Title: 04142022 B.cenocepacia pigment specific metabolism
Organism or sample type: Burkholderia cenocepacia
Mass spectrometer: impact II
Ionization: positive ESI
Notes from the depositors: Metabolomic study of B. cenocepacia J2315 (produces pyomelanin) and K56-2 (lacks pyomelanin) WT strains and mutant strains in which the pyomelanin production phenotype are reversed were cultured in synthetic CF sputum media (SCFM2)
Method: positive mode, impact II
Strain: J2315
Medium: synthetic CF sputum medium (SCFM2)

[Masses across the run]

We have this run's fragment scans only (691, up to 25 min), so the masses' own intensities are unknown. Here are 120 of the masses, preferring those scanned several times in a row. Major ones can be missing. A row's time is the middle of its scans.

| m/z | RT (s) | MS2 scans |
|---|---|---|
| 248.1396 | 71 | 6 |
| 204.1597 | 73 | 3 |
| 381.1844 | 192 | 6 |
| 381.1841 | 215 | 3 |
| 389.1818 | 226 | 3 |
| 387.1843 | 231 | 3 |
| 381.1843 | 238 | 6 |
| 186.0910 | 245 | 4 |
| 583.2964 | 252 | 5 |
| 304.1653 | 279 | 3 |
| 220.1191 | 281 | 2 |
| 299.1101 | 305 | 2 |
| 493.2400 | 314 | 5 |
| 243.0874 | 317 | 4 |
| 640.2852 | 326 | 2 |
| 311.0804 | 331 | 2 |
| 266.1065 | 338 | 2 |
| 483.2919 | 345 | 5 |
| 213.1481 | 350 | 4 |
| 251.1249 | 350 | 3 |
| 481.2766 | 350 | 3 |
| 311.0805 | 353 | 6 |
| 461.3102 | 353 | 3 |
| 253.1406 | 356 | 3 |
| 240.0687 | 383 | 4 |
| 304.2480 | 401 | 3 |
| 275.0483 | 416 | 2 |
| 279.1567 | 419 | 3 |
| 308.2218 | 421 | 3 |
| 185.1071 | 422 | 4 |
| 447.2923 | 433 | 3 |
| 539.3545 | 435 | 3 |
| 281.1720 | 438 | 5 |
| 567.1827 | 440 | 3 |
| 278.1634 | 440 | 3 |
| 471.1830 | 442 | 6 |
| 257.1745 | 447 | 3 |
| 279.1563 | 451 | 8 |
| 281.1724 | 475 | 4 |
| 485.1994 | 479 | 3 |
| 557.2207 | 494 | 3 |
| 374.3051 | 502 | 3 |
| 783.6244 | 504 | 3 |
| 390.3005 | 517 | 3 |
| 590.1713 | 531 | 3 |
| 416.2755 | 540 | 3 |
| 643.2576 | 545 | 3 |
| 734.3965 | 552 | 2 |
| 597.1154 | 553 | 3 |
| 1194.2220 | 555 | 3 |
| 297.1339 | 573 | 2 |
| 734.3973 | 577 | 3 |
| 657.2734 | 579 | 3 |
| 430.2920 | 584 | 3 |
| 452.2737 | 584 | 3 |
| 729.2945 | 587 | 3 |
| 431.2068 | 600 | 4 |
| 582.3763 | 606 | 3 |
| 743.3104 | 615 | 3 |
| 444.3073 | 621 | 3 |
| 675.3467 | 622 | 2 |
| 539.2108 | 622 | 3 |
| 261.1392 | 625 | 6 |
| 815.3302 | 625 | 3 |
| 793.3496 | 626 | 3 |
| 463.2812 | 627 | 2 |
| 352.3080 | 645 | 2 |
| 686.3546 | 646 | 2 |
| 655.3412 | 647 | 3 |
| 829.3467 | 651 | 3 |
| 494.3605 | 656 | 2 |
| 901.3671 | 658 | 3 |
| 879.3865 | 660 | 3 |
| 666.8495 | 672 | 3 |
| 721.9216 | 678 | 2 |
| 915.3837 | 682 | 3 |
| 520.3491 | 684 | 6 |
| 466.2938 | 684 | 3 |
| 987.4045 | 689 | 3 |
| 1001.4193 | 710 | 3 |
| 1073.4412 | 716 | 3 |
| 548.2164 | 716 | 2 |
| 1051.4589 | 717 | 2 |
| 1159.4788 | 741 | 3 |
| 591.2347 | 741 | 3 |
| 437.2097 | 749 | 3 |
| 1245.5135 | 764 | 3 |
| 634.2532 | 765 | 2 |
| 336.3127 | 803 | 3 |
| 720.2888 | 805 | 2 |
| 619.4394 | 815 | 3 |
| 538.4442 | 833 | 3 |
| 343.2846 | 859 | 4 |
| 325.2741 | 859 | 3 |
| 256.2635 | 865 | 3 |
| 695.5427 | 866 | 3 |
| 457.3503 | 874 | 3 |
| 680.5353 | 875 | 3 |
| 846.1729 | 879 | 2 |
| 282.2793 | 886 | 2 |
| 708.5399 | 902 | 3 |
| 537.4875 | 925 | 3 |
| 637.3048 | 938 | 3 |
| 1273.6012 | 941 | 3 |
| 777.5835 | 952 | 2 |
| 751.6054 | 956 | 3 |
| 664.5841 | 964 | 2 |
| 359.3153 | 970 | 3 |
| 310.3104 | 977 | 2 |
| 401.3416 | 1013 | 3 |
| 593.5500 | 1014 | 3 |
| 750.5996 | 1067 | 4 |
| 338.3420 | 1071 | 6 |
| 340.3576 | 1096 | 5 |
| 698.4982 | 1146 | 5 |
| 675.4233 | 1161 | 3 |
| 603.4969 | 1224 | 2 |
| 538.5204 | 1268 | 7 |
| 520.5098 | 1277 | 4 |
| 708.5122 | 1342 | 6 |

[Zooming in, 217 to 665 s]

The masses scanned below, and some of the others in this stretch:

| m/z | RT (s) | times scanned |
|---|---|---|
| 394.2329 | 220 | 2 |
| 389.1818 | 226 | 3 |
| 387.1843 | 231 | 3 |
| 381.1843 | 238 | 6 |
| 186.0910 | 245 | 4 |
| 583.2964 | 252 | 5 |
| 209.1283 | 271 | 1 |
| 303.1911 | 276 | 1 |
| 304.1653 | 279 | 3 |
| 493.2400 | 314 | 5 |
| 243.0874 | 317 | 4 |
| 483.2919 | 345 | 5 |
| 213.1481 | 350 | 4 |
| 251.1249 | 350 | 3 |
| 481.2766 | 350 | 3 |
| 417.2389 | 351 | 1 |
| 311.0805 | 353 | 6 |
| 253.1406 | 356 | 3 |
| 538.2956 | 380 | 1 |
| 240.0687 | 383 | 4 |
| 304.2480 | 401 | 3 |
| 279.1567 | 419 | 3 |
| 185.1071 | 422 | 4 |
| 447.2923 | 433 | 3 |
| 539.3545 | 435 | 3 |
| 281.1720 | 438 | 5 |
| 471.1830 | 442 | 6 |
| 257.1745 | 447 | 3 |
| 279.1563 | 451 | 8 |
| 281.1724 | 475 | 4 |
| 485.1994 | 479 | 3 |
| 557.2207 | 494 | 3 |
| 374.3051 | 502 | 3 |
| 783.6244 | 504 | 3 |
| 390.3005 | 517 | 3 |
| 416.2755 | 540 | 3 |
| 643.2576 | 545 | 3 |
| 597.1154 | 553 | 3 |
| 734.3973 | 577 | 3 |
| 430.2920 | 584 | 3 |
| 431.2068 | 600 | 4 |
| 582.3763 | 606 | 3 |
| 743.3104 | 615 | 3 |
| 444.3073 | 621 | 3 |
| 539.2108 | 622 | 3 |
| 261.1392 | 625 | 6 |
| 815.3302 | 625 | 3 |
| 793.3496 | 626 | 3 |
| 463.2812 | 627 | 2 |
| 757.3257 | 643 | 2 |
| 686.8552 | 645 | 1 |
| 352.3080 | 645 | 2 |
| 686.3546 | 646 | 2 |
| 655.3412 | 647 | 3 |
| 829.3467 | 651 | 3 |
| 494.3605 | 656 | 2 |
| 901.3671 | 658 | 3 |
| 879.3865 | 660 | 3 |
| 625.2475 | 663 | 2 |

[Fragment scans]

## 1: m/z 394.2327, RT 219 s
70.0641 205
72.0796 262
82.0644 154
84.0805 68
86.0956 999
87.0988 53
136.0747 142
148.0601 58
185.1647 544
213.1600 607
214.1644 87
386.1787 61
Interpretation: Ion formula probably C20H32N3O5+. Another ion of the same compound would help confirm this. Confidence 0.70.
Fragment ions:
m/z 70.0641 C4H8N+
m/z 72.0796 C4H10N+
m/z 82.0644 C5H8N+
m/z 84.0805 C5H10N+
m/z 86.0956 C5H12N+
m/z 136.0747 C8H10NO+
m/z 148.0601 C5H10NO4+
m/z 185.1647 C10H21N2O+
m/z 213.1600 C11H21N2O2+

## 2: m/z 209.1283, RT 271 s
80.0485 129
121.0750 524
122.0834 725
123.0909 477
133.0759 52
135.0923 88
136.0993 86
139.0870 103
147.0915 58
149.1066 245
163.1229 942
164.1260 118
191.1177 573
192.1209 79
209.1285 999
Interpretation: Level 4: C11H17N2O2+.
Fragment ions:
m/z 80.0485 C5H6N+
m/z 121.0750 C7H9N2+
m/z 123.0909 C7H11N2+
m/z 133.0759 C8H9N2+
m/z 135.0923 C8H11N2+
m/z 139.0870 C7H11N2O+
m/z 147.0915 C9H11N2+
m/z 149.1066 C9H13N2+
m/z 163.1229 C10H15N2+
m/z 191.1177 C11H15N2O+
m/z 209.1285 C11H17N2O2+ (precursor)

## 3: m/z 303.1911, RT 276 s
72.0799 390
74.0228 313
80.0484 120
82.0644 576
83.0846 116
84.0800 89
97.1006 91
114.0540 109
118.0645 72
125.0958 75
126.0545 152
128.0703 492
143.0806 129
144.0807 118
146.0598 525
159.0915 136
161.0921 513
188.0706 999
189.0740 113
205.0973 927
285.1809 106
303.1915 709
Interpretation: Ion formula C14H27N2O5+; adduct and structure open. Confidence 0.92. Likely class: Carboxylic acids and derivatives. A better scan would help confirm this.
Fragment ions:
m/z 72.0799 C4H10N+
m/z 74.0228 C2H4NO2+
m/z 80.0484 C5H6N+
m/z 82.0644 C5H8N+
m/z 83.0846 C6H11+
m/z 84.0800 C5H10N+
m/z 97.1006 C7H13+
m/z 114.0540 C5H8NO2+
m/z 118.0645 C8H8N+
m/z 125.0958 C8H13O+
m/z 126.0545 C6H8NO2+
m/z 128.0703 C6H10NO2+
m/z 143.0806 C6H11N2O2+
m/z 144.0807 C10H10N+
m/z 146.0598 C9H8NO+
m/z 159.0915 C10H11N2+
m/z 161.0921 C6H13N2O3+
m/z 205.0973 C11H13N2O2+
m/z 285.1809 C14H25N2O4+
m/z 303.1915 C14H27N2O5+ (precursor)

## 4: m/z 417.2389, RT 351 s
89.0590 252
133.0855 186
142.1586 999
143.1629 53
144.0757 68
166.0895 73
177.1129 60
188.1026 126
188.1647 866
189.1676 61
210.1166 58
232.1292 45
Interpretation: Fragments with one fitting formula: 142.1586 C9H20N+, 89.0590 C4H9O2+. Often a marker: 89.0590 (polyethylene glycol unit); isomers are possible. No formula scored well. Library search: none.

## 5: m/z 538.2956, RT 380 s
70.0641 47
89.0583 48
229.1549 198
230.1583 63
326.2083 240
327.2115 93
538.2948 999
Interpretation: Fragments with one fitting formula: 89.0583 C4H9O2+, 70.0641 C4H8N+. Often a marker: 89.0583 (polyethylene glycol unit), 70.0641 (proline immonium); isomers are possible. No formula scored well. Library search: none.

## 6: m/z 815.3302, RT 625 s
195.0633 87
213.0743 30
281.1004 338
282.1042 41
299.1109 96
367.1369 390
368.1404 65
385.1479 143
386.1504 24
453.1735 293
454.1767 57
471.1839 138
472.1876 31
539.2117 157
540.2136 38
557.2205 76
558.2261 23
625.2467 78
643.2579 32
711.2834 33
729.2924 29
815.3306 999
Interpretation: Likely CC(O)CC(=O)OC(C)CC(=O)OC(C)CC(=O)OC(C)CC(=O)OC(C)CC(=O)OC(C)CC(=O)OC(C)CC(=O)OC(C)CC(=O)OC(C)CC(=O)O (C36H56O19, [M+Na]+). Confidence 0.78. Likely class: Carboxylic acids and derivatives.
Chance of each structure for C36H56O19 [M+Na]+:
CC(O)CC(=O)OC(C)CC(=O)OC(C)CC(=O)OC(C)CC(=O)OC(C)CC(=O)OC(C)CC(=O)OC(C)CC(=O)OC(C)CC(=O)OC(C)CC(=O)O 0.78
other 0.22

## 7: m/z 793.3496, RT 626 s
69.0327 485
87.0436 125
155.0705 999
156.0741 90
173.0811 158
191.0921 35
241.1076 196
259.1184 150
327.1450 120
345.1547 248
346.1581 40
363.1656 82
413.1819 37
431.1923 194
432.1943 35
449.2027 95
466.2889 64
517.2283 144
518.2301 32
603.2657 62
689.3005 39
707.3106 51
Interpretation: Elutes with scan 6, and the two masses fit one molecule, C36H56O19, as [M+Na]+ there and [M+H]+ here. Likely CC(O)CC(=O)OC(C)CC(=O)OC(C)CC(=O)OC(C)CC(=O)OC(C)CC(=O)OC(C)CC(=O)OC(C)CC(=O)OC(C)CC(=O)OC(C)CC(=O)O (C36H56O19, [M+H]+). Confidence 0.70. Likely class: Carboxylic acids and derivatives.
Chance of each structure for C36H56O19 [M+H]+:
CC(O)CC(=O)OC(C)CC(=O)OC(C)CC(=O)OC(C)CC(=O)OC(C)CC(=O)OC(C)CC(=O)OC(C)CC(=O)OC(C)CC(=O)OC(C)CC(=O)O 0.70
other 0.30
Fragment ions:
m/z 69.0327 C4H5O+
m/z 87.0436 C4H7O2+
m/z 155.0705 C8H11O3+
m/z 173.0811 C8H13O4+
m/z 241.1076 C12H17O5+
m/z 259.1184 C12H19O6+
m/z 327.1450 C16H23O7+
m/z 345.1547 C16H25O8+
m/z 363.1656 C16H27O9+
m/z 431.1923 C20H31O10+
m/z 449.2027 C20H33O11+
m/z 517.2283 C24H37O12+
m/z 603.2657 C28H43O14+
m/z 707.3106 C32H51O17+

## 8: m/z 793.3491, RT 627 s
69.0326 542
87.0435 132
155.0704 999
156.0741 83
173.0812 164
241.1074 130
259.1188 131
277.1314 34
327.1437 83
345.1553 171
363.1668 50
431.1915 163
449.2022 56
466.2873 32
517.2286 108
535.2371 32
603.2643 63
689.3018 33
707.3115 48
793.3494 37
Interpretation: Appears at about the same time as scan 6, and the two masses fit one molecule, C36H56O19, as [M+Na]+ there and [M+H]+ here. Likely CC(O)CC(=O)OC(C)CC(=O)OC(C)CC(=O)OC(C)CC(=O)OC(C)CC(=O)OC(C)CC(=O)OC(C)CC(=O)OC(C)CC(=O)OC(C)CC(=O)O (C36H56O19, [M+H]+). Confidence 0.71. Likely class: Carboxylic acids and derivatives.
Chance of each structure for C36H56O19 [M+H]+:
CC(O)CC(=O)OC(C)CC(=O)OC(C)CC(=O)OC(C)CC(=O)OC(C)CC(=O)OC(C)CC(=O)OC(C)CC(=O)OC(C)CC(=O)OC(C)CC(=O)O 0.71
other 0.29
Fragment ions:
m/z 69.0326 C4H5O+
m/z 87.0435 C4H7O2+
m/z 155.0704 C8H11O3+
m/z 173.0812 C8H13O4+
m/z 241.1074 C12H17O5+
m/z 259.1188 C12H19O6+
m/z 327.1437 C16H23O7+
m/z 345.1553 C16H25O8+
m/z 363.1668 C16H27O9+
m/z 431.1915 C20H31O10+
m/z 449.2022 C20H33O11+
m/z 517.2286 C24H37O12+
m/z 603.2643 C28H43O14+
m/z 707.3115 C32H51O17+
m/z 793.3494 C36H57O19+ (precursor)

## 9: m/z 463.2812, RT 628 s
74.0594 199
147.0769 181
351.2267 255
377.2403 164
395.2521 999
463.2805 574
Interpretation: Fragments with one fitting formula: 74.0594 C3H8NO+. Formula candidates: C25H39N2O6+ 0.25. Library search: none.

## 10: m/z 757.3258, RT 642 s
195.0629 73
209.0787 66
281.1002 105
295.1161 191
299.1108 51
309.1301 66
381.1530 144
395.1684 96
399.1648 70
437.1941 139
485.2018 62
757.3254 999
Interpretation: C34H54NaO17+; most likely C34H54O17 as [M+Na]+. No structure assigned. Confidence 0.89.
Fragment ions:
m/z 195.0629 C8H12NaO4+
m/z 399.1648 C19H27O9+
m/z 757.3254 C34H54NaO17+ (precursor)

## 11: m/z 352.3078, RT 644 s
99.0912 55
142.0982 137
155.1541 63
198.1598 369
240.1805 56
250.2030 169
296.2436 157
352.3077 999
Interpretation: Tentatively 4,6-bis(dibutylamino)-1H-1,3,5-triazin-2-one, CCCCN(CCCC)c1nc(N(CCCC)CCCC)[nH]c(=O)n1 (C19H37N5O, [M+H]+). Confidence 0.55.
Chance of each structure for C19H37N5O [M+H]+:
4,6-bis(dibutylamino)-1H-1,3,5-triazin-2-one, CCCCN(CCCC)c1nc(N(CCCC)CCCC)[nH]c(=O)n1 0.55
other 0.45
Fragment ions:
m/z 99.0912 C5H11N2+
m/z 142.0982 C6H12N3O+
m/z 155.1541 C9H19N2+
m/z 198.1598 C10H20N3O+
m/z 240.1805 C11H22N5O+
m/z 250.2030 C13H24N5+
m/z 296.2436 C15H30N5O+
m/z 352.3077 C19H38N5O+ (precursor)

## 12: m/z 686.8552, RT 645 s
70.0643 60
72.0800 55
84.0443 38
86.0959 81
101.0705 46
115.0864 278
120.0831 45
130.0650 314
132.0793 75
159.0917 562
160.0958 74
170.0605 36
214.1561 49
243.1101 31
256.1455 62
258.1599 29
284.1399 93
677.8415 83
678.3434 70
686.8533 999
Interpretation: Fragments with one fitting formula: 130.0650 C9H8N+, 115.0864 C5H11N2O+, 101.0705 C4H9N2O+, 86.0959 C5H12N+, 84.0443 C4H6NO+, 72.0800 C4H10N+, 70.0643 C4H8N+. Often a marker: 130.0650 (indole methylene); isomers are possible. No formula scored well. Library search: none.

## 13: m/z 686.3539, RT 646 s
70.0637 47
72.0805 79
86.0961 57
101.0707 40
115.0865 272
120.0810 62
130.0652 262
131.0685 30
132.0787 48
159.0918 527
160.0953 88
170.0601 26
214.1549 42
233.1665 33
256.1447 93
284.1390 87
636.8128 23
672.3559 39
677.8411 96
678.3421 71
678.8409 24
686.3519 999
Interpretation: Fragments with one fitting formula: 130.0652 C9H8N+, 120.0810 C8H10N+, 115.0865 C5H11N2O+, 101.0707 C4H9N2O+, 86.0961 C5H12N+, 72.0805 C4H10N+, 70.0637 C4H8N+. Often a marker: 130.0652 (indole methylene); isomers are possible. No formula scored well. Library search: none.

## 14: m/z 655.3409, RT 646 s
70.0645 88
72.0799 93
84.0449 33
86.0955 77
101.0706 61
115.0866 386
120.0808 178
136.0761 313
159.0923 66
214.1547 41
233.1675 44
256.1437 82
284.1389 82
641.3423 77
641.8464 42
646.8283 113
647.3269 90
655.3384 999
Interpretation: Fragments with one fitting formula: 136.0761 C8H10NO+, 120.0808 C8H10N+, 115.0866 C5H11N2O+, 101.0706 C4H9N2O+, 86.0955 C5H12N+, 84.0449 C4H6NO+, 72.0799 C4H10N+, 70.0645 C4H8N+. Often a marker: 136.0761 (tyrosine immonium), 120.0808 (phenylalanine immonium), 86.0955 (leucine or isoleucine immonium); isomers are possible. No formula scored well. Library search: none.

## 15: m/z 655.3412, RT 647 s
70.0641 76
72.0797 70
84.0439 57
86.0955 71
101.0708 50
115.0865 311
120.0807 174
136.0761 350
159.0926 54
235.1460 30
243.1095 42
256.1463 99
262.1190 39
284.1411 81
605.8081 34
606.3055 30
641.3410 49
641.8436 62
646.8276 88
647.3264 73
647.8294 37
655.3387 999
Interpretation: Fragments with one fitting formula: 136.0761 C8H10NO+, 120.0807 C8H10N+, 115.0865 C5H11N2O+, 101.0708 C4H9N2O+, 86.0955 C5H12N+, 84.0439 C4H6NO+, 72.0797 C4H10N+, 70.0641 C4H8N+. Often a marker: 136.0761 (tyrosine immonium), 120.0807 (phenylalanine immonium), 86.0955 (leucine or isoleucine immonium); isomers are possible. No formula scored well. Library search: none.

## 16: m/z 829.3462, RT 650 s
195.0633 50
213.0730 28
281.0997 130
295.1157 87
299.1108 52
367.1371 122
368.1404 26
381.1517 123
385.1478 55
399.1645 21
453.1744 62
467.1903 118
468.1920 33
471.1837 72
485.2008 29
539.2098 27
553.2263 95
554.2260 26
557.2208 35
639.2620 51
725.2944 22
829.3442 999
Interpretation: Ion formula probably C37H58NaO19+. Confidence 0.59.
Fragment ions:
m/z 213.0730 C8H14NaO5+
m/z 829.3442 C37H58NaO19+ (precursor)

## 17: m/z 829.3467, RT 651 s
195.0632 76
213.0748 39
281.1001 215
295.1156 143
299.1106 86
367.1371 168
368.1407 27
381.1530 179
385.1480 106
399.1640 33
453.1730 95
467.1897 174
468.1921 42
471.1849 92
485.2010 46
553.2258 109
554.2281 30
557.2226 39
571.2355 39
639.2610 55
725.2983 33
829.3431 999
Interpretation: Ion formula probably C37H58NaO19+. Confidence 0.59.
Fragment ions:
m/z 213.0748 C10H13O5+
m/z 829.3431 C37H58NaO19+ (precursor)

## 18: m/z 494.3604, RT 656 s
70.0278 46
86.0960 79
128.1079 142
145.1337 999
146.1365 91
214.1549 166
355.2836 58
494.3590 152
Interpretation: Fragments with one fitting formula: 128.1079 C7H14NO+, 86.0960 C5H12N+. Formula candidates: C27H48N3O5+ 0.10. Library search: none.

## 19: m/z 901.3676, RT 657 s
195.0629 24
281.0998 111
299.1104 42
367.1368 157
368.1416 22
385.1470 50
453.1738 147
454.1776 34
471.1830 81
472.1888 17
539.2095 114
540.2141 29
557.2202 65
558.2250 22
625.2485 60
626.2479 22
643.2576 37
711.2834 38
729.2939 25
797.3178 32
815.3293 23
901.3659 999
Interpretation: Likely CC(O)CC(=O)OC(C)CC(=O)OC(C)CC(=O)OC(C)CC(=O)OC(C)CC(=O)OC(C)CC(=O)OC(C)CC(=O)OC(C)CC(=O)OC(C)CC(=O)OC(C)CC(=O)O (C40H62O21, [M+Na]+). Confidence 0.76. Likely class: Carboxylic acids and derivatives.
Chance of each structure for C40H62O21 [M+Na]+:
CC(O)CC(=O)OC(C)CC(=O)OC(C)CC(=O)OC(C)CC(=O)OC(C)CC(=O)OC(C)CC(=O)OC(C)CC(=O)OC(C)CC(=O)OC(C)CC(=O)OC(C)CC(=O)O 0.76
other 0.24
Fragment ions:
m/z 195.0629 C8H12NaO4+
m/z 901.3659 C40H62NaO21+ (precursor)

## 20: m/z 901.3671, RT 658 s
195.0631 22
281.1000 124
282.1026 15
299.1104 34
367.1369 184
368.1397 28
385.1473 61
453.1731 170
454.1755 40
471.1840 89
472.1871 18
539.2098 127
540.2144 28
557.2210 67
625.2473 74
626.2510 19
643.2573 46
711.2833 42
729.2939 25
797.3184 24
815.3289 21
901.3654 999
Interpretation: Likely CC(O)CC(=O)OC(C)CC(=O)OC(C)CC(=O)OC(C)CC(=O)OC(C)CC(=O)OC(C)CC(=O)OC(C)CC(=O)OC(C)CC(=O)OC(C)CC(=O)OC(C)CC(=O)O (C40H62O21, [M+Na]+). Confidence 0.76.
Chance of each structure for C40H62O21 [M+Na]+:
CC(O)CC(=O)OC(C)CC(=O)OC(C)CC(=O)OC(C)CC(=O)OC(C)CC(=O)OC(C)CC(=O)OC(C)CC(=O)OC(C)CC(=O)OC(C)CC(=O)OC(C)CC(=O)O 0.76
other 0.24

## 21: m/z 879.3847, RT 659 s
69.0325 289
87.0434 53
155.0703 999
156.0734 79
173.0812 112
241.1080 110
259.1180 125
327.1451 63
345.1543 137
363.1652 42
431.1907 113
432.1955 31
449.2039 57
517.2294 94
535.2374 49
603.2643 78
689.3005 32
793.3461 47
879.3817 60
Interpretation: Elutes with scan 19, and together they fit one molecule, C40H62O21, as [M+Na]+ there and [M+H]+ here. Likely CC(O)CC(=O)OC(C)CC(=O)OC(C)CC(=O)OC(C)CC(=O)OC(C)CC(=O)OC(C)CC(=O)OC(C)CC(=O)OC(C)CC(=O)OC(C)CC(=O)OC(C)CC(=O)O (C40H62O21, [M+H]+). Confidence 0.74.
Chance of each structure for C40H62O21 [M+H]+:
CC(O)CC(=O)OC(C)CC(=O)OC(C)CC(=O)OC(C)CC(=O)OC(C)CC(=O)OC(C)CC(=O)OC(C)CC(=O)OC(C)CC(=O)OC(C)CC(=O)OC(C)CC(=O)O 0.74
other 0.26
Fragment ions:
m/z 69.0325 C4H5O+
m/z 87.0434 C4H7O2+
m/z 155.0703 C8H11O3+
m/z 173.0812 C8H13O4+
m/z 241.1080 C12H17O5+
m/z 259.1180 C12H19O6+
m/z 327.1451 C16H23O7+
m/z 345.1543 C16H25O8+
m/z 363.1652 C16H27O9+
m/z 431.1907 C20H31O10+
m/z 449.2039 C20H33O11+
m/z 517.2294 C24H37O12+
m/z 535.2374 C24H39O13+
m/z 603.2643 C28H43O14+
m/z 793.3461 C36H57O19+
m/z 879.3817 C40H63O21+ (precursor)

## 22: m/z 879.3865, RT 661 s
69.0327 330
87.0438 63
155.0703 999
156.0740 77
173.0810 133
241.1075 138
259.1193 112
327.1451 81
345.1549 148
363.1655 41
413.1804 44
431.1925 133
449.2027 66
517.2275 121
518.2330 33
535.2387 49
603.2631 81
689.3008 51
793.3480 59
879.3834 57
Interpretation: Appears at about the same time as scan 19, and together they fit one molecule, C40H62O21, as [M+Na]+ there and [M+H]+ here. Likely CC(O)CC(=O)OC(C)CC(=O)OC(C)CC(=O)OC(C)CC(=O)OC(C)CC(=O)OC(C)CC(=O)OC(C)CC(=O)OC(C)CC(=O)OC(C)CC(=O)OC(C)CC(=O)O (C40H62O21, [M+H]+). Confidence 0.74. Likely class: Carboxylic acids and derivatives.
Chance of each structure for C40H62O21 [M+H]+:
CC(O)CC(=O)OC(C)CC(=O)OC(C)CC(=O)OC(C)CC(=O)OC(C)CC(=O)OC(C)CC(=O)OC(C)CC(=O)OC(C)CC(=O)OC(C)CC(=O)OC(C)CC(=O)O 0.74
other 0.26
Fragment ions:
m/z 69.0327 C4H5O+
m/z 87.0438 C4H7O2+
m/z 155.0703 C8H11O3+
m/z 173.0810 C8H13O4+
m/z 241.1075 C12H17O5+
m/z 327.1451 C16H23O7+
m/z 345.1549 C16H25O8+
m/z 363.1655 C16H27O9+
m/z 413.1804 C20H29O9+
m/z 431.1925 C20H31O10+
m/z 449.2027 C20H33O11+
m/z 517.2275 C24H37O12+
m/z 535.2387 C24H39O13+
m/z 603.2631 C28H43O14+
m/z 793.3480 C36H57O19+
m/z 879.3834 C40H63O21+ (precursor)

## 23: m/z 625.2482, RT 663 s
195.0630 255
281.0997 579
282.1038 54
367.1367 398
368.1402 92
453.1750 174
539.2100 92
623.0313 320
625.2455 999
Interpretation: Tentatively CC1CC(=O)OC(C)CC(=O)OC(C)CC(=O)OC(C)CC(=O)OC(C)CC(=O)OC(C)CC(=O)OC(C)CC(=O)O1 (C28H42O14, [M+Na]+). Confidence 0.59. Likely class: Carboxylic acids and derivatives.
Chance of each structure for C28H42O14 [M+Na]+:
CC1CC(=O)OC(C)CC(=O)OC(C)CC(=O)OC(C)CC(=O)OC(C)CC(=O)OC(C)CC(=O)OC(C)CC(=O)O1 0.59
CCC1OC(=O)C(CC)OC(=O)C(CC)OC(=O)C(CC)OC(=O)C(CC)OC(=O)C(CC)OC(=O)C(CC)OC1=O 0.06
other 0.35
Fragment ions:
m/z 195.0630 C8H12NaO4+
m/z 625.2455 C28H42NaO14+ (precursor)

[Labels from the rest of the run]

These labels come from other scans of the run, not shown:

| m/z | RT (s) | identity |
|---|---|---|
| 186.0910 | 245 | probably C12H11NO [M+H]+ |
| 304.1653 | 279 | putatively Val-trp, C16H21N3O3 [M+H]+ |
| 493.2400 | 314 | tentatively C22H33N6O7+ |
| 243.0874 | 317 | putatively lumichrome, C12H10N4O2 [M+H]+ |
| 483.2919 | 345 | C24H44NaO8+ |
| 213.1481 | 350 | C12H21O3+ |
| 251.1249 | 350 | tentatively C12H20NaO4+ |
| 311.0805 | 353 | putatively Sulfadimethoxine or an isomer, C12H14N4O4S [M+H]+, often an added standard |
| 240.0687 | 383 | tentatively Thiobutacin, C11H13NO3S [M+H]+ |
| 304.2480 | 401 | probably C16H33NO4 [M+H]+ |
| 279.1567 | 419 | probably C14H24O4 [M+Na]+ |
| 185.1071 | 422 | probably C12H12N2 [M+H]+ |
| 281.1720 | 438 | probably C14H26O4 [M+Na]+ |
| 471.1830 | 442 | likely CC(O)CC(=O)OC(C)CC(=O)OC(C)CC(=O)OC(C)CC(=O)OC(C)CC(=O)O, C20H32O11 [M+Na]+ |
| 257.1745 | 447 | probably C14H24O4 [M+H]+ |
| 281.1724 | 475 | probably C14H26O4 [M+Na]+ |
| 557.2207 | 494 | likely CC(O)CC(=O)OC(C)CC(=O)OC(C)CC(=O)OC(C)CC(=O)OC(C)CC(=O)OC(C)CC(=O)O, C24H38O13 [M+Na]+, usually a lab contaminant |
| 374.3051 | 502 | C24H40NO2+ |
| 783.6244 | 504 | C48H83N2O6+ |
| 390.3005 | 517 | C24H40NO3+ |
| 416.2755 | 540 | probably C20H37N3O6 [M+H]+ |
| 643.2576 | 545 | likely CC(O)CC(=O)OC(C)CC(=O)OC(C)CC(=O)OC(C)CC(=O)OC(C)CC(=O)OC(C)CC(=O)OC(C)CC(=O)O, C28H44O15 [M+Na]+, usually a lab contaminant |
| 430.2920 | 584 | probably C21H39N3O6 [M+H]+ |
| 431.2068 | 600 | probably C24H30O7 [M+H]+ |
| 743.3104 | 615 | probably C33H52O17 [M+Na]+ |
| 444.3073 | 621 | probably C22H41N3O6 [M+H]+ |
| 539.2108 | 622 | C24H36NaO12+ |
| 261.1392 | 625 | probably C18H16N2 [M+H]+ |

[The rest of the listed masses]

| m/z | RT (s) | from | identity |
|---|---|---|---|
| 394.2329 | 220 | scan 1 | tentatively C20H32N3O5+ |
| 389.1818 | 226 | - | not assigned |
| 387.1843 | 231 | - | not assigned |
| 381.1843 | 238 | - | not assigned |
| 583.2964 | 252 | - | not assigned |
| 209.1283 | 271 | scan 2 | C11H17N2O2+ |
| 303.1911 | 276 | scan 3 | probably C14H27N2O5+ |
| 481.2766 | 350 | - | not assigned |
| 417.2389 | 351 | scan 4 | not assigned |
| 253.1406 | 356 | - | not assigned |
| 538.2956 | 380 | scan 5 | not assigned |
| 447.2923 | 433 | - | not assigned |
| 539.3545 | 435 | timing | probably [2M+Na]+ of the molecule that gives 281.1720 (C14H26O4) |
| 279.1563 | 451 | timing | probably [M+Na]+ of the molecule that gives 257.1745 (C14H24O4) |
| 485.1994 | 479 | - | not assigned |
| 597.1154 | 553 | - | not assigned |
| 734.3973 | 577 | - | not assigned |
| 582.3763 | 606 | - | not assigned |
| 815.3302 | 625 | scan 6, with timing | probably [M+Na]+ of the molecule that gives 793.3496 (C36H56O19), usually a lab contaminant |
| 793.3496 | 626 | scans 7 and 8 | likely CC(O)CC(=O)OC(C)CC(=O)OC(C)CC(=O)OC(C)CC(=O)OC(C)CC(=O)OC(C)CC(=O)OC(C)CC(=O)OC(C)CC(=O)OC(C)CC(=O)O, C36H56O19 [M+H]+, usually a lab contaminant |
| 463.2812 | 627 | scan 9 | not assigned |
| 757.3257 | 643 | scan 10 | probably C34H54O17 [M+Na]+ |
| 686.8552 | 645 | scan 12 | not assigned |
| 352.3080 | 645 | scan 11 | tentatively 4,6-bis(dibutylamino)-1H-1,3,5-triazin-2-one, C19H37N5O [M+H]+ |
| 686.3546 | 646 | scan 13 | not assigned |
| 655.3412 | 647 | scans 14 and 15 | not assigned |
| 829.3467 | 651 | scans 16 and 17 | tentatively C37H58NaO19+ |
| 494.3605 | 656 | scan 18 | not assigned |
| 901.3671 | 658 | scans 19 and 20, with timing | probably [M+Na]+ of the molecule that gives 879.3865 (C40H62O21) |
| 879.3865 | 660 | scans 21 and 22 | likely CC(O)CC(=O)OC(C)CC(=O)OC(C)CC(=O)OC(C)CC(=O)OC(C)CC(=O)OC(C)CC(=O)OC(C)CC(=O)OC(C)CC(=O)OC(C)CC(=O)OC(C)CC(=O)O, C40H62O21 [M+H]+ |
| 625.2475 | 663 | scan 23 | tentatively CC1CC(=O)OC(C)CC(=O)OC(C)CC(=O)OC(C)CC(=O)OC(C)CC(=O)OC(C)CC(=O)OC(C)CC(=O)O1, C28H42O14 [M+Na]+, usually a lab contaminant |

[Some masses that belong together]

- At 438 s, 2 masses probably come from one molecule, C14H26O4: 281.1720 [M+Na]+ and 539.3545 [2M+Na]+.
- At 447 s, 2 masses probably come from one molecule, C14H24O4: 257.1745 [M+H]+ and 279.1563 [M+Na]+.
- At 626 s, 2 masses probably come from one molecule, likely CC(O)CC(=O)OC(C)CC(=O)OC(C)CC(=O)OC(C)CC(=O)OC(C)CC(=O)OC(C)CC(=O)OC(C)CC(=O)OC(C)CC(=O)OC(C)CC(=O)O (C36H56O19), usually a lab contaminant: 793.3496 [M+H]+ and 815.3302 [M+Na]+.
- At 660 s, 2 masses probably come from one molecule, likely CC(O)CC(=O)OC(C)CC(=O)OC(C)CC(=O)OC(C)CC(=O)OC(C)CC(=O)OC(C)CC(=O)OC(C)CC(=O)OC(C)CC(=O)OC(C)CC(=O)OC(C)CC(=O)O (C40H62O21): 879.3865 [M+H]+ and 901.3671 [M+Na]+.